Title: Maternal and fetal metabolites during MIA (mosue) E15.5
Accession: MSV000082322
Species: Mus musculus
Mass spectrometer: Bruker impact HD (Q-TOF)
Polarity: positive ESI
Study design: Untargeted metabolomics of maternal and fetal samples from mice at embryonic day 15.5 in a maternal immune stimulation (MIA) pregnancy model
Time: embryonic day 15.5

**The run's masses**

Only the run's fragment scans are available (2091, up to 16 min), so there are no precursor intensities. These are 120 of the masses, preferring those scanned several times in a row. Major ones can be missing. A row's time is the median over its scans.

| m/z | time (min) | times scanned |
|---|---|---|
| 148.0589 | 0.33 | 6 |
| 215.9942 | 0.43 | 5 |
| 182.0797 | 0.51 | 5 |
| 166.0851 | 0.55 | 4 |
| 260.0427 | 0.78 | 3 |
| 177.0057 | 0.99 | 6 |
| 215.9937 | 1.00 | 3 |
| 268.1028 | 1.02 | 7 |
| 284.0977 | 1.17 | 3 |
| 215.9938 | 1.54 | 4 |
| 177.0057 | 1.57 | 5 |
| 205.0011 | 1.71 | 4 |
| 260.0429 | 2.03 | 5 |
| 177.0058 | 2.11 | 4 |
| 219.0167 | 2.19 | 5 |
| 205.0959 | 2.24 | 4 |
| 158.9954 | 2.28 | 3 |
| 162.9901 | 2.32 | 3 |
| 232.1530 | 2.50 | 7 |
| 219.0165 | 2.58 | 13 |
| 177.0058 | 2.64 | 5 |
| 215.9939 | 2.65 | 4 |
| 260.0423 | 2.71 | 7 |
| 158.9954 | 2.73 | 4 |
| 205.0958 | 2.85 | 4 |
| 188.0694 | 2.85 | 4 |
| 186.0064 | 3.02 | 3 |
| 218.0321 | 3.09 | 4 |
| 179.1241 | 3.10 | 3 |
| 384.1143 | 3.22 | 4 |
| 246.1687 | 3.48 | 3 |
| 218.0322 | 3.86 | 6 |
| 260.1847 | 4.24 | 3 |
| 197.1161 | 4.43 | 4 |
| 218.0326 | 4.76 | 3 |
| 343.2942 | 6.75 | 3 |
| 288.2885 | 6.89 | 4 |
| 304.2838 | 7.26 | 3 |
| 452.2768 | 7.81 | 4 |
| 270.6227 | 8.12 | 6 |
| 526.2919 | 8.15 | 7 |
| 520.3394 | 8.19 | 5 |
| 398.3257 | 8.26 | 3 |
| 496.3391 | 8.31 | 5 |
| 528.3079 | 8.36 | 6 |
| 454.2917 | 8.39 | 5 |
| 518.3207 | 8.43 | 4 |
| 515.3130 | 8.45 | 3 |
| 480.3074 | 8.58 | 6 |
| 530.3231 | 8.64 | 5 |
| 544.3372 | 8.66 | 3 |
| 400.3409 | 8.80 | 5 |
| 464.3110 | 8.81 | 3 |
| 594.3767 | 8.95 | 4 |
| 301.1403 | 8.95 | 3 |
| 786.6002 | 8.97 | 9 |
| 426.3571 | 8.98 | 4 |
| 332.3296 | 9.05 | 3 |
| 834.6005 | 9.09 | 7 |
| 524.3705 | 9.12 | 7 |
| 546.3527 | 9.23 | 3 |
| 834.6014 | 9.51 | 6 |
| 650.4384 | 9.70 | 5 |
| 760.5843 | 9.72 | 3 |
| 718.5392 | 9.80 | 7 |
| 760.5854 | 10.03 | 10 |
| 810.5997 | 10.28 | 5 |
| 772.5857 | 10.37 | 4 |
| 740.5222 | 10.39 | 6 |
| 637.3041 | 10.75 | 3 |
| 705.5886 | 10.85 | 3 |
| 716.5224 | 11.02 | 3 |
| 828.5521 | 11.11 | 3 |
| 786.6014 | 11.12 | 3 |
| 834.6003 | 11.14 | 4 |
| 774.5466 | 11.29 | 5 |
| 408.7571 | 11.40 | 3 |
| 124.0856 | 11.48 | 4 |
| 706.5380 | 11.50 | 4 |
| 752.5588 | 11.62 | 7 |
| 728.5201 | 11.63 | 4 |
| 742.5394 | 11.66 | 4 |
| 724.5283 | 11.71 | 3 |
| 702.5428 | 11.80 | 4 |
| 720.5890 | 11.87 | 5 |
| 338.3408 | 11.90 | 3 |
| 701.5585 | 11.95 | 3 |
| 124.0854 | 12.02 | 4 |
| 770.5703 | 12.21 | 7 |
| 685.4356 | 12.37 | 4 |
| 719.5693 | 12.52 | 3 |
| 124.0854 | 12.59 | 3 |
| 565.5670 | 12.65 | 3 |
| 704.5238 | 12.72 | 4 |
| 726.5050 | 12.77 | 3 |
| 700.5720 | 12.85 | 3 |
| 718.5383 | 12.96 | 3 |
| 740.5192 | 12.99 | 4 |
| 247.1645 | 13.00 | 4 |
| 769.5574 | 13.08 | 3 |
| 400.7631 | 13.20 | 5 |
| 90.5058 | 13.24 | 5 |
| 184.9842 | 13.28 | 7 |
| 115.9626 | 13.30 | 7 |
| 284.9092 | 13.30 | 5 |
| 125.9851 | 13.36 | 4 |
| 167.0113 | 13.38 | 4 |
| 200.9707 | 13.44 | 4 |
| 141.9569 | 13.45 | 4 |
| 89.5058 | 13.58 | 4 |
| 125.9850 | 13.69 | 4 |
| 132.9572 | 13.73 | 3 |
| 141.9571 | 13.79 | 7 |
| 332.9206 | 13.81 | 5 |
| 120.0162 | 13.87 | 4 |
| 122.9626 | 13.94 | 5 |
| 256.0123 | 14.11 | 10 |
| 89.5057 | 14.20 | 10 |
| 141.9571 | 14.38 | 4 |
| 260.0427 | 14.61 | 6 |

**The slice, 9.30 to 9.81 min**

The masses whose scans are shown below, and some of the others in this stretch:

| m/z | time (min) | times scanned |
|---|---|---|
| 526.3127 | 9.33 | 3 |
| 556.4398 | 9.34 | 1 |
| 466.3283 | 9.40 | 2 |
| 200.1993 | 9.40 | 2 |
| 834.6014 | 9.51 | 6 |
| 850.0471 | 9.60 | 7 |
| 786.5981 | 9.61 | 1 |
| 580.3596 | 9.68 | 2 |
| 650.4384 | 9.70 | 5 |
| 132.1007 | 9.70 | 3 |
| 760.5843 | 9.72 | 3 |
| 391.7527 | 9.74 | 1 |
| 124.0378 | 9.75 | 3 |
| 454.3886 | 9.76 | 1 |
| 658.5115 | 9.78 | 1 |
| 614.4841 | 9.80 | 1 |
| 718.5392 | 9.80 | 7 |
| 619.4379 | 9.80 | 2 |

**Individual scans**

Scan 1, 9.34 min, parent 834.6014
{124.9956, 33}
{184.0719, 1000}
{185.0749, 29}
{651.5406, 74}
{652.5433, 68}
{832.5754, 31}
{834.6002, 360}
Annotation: Fragments are those of a phosphatidylcholine. Mass fits PC 40:6, C48H84NO8P, as [M+H]+.
Fragment ions: 834.6002 = precursor | 184.0719 = C5H15NO4P+

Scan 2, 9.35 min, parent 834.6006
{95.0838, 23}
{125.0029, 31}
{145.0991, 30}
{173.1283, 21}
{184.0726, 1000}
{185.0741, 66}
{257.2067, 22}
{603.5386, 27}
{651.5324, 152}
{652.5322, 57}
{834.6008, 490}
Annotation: phosphatidylcholine; PC 40:6; C48H84NO8P; [M+H]+.
Fragment ions: 834.6008 = precursor | 184.0726 = C5H15NO4P+

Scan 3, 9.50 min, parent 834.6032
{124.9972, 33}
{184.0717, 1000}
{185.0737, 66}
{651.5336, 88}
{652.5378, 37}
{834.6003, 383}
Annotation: PC 40:6, C48H84NO8P, [M+H]+; phosphatidylcholine by its class-specific fragments.
Fragment ions: 834.6003 = precursor | 184.0717 = C5H15NO4P+

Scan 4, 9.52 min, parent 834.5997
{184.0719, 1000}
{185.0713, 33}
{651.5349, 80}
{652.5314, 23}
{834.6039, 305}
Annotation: PC 40:6, C48H84NO8P, [M+H]+; phosphatidylcholine by its class-specific fragments.
Fragment ions: 834.6039 = precursor | 651.5349 = C43H71O4+ | 184.0719 = C5H15NO4P+

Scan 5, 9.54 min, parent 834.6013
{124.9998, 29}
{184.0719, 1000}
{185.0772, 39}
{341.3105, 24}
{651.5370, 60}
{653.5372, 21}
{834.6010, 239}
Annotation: Fragments are those of a phosphatidylcholine. Mass fits PC 40:6, C48H84NO8P, as [M+H]+. Only the total of carbons and double bonds is known.
Fragment ions: 834.6010 = precursor | 184.0719 = C5H15NO4P+

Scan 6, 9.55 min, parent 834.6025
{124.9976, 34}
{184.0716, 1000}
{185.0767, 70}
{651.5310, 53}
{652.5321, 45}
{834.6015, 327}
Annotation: PC 40:6, C48H84NO8P, [M+H]+; phosphatidylcholine by its class-specific fragments.
Fragment ions: 834.6015 = precursor | 184.0716 = C5H15NO4P+

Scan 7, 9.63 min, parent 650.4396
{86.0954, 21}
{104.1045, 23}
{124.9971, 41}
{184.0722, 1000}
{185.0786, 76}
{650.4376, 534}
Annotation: The ion is C33H65NO9P+. Likely class: Glycerophospholipids.
Fragment ions: 650.4376 = precursor | 184.0722 = C5H15NO4P+

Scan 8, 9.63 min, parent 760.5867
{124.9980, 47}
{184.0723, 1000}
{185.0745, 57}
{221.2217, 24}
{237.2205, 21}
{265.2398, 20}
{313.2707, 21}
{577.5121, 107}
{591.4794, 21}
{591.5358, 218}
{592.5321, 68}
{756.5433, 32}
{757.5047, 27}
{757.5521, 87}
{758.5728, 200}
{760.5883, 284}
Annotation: PC 34:1, C42H82NO8P, [M+H]+; phosphatidylcholine by its class-specific fragments.
Fragment ions: 760.5883 = precursor | 591.5358 = C38H71O4+ | 577.5121 = C37H69O4+ | 184.0723 = C5H15NO4P+ | 124.9980 = C2H6O4P+

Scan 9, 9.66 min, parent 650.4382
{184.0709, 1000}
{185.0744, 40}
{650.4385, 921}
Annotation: The ion is C33H65NO9P+.
Fragment ions: 650.4385 = precursor | 184.0709 = C5H15NO4P+

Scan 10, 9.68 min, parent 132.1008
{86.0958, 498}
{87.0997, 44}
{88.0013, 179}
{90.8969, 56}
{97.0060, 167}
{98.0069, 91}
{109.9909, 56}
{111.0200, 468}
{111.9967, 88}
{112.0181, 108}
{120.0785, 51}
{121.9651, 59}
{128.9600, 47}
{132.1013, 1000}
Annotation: Ion C6H14NO2+, likely [M+H]+ of C6H13NO2; structure open.

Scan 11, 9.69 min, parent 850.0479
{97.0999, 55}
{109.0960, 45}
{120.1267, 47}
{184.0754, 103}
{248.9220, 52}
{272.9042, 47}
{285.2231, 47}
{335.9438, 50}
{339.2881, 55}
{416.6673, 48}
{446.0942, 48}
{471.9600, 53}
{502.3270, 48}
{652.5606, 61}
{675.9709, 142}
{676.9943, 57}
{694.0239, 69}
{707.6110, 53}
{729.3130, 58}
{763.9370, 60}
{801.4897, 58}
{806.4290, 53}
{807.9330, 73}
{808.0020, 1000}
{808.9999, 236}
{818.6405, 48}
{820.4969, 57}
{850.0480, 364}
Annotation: Precursor loses C3H6 to 808.0020.

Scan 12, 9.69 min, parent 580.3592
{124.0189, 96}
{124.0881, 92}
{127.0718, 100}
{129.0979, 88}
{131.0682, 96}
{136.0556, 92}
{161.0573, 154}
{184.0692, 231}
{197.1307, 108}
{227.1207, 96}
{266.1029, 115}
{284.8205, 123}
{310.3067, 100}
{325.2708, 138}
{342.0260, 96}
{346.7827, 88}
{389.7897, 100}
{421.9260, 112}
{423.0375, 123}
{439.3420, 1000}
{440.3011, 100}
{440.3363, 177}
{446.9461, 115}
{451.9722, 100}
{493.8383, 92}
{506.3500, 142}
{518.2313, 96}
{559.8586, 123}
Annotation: Precursor loses C2H8NO4P to 439.3420.

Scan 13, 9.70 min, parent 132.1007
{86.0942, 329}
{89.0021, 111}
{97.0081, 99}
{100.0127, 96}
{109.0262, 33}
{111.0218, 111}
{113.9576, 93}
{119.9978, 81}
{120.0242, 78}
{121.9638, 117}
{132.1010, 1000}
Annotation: Tentative composition C6H14NO2+.

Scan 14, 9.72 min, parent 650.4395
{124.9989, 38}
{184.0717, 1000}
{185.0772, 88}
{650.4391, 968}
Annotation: The ion is C33H65NO9P+. Likely class: Glycerophospholipids.
Fragment ions: 650.4391 = precursor | 184.0717 = C5H15NO4P+

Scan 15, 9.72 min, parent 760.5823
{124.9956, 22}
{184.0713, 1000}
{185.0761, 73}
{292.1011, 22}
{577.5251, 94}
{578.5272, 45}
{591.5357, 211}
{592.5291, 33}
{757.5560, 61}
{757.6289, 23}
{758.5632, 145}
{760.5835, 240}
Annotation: Fragments are those of a phosphatidylcholine. Mass fits PC 34:1, C42H82NO8P, as [M+H]+.
Fragment ions: 760.5835 = precursor | 591.5357 = C38H71O4+ | 184.0713 = C5H15NO4P+

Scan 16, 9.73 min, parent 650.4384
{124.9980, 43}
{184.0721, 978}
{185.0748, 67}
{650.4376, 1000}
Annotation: The ion is C33H65NO9P+. Likely class: Glycerophospholipids.
Fragment ions: 650.4376 = precursor | 184.0721 = C5H15NO4P+ | 124.9980 = C2H6O4P+

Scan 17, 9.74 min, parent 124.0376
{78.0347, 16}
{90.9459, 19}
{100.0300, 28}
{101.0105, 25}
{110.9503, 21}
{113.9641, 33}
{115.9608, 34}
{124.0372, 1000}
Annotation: Reads as inorganic or metal-containing ion. A better scan would help confirm this.

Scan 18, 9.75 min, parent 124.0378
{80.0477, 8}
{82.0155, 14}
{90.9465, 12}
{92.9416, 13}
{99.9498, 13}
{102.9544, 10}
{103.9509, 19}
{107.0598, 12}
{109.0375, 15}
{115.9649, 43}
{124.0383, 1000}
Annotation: Reads as inorganic or metal-containing ion. A better scan would help confirm this.

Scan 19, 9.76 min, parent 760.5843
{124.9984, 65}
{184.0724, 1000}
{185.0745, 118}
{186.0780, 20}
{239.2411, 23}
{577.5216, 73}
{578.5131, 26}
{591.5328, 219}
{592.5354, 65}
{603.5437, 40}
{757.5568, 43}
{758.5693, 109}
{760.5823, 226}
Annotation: Fragments are those of a phosphatidylcholine. Mass fits PC 34:1, C42H82NO8P, as [M+H]+.
Fragment ions: 760.5823 = precursor | 591.5328 = C38H71O4+ | 184.0724 = C5H15NO4P+ | 124.9984 = C2H6O4P+

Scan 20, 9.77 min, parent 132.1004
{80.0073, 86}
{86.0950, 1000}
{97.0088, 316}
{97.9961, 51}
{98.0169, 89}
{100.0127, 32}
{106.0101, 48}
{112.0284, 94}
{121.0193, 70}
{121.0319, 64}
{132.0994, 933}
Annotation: Precursor loses CH2O2 to 86.0950.

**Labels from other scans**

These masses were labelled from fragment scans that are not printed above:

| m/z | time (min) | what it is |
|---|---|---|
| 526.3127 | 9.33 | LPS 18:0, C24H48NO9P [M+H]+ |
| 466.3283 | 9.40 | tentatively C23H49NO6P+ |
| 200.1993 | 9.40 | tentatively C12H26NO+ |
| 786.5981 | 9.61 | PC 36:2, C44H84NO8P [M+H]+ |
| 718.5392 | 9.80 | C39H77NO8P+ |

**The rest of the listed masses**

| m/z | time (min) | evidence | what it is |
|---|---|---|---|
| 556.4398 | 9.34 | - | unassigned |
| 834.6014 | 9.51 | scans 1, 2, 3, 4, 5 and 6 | PC 40:6, C48H84NO8P [M+H]+ |
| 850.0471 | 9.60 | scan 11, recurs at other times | unassigned (perhaps background, or a peak's tail) |
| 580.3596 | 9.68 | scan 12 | unassigned |
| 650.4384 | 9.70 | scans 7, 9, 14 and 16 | C33H65NO9P+ |
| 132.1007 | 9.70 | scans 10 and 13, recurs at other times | probably C6H13NO2 [M+H]+ (perhaps background, or a peak's tail) |
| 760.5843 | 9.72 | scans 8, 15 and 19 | PC 34:1, C42H82NO8P [M+H]+ |
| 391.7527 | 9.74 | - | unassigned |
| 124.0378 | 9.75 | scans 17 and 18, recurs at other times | probably an inorganic or metal-containing ion (perhaps background, or a peak's tail) |
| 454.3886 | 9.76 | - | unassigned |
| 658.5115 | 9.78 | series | likely an ethoxylated polymer, in a series 44.026 Da apart in neutral mass |
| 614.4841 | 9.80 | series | likely an ethoxylated polymer, in a series 44.026 Da apart in neutral mass |
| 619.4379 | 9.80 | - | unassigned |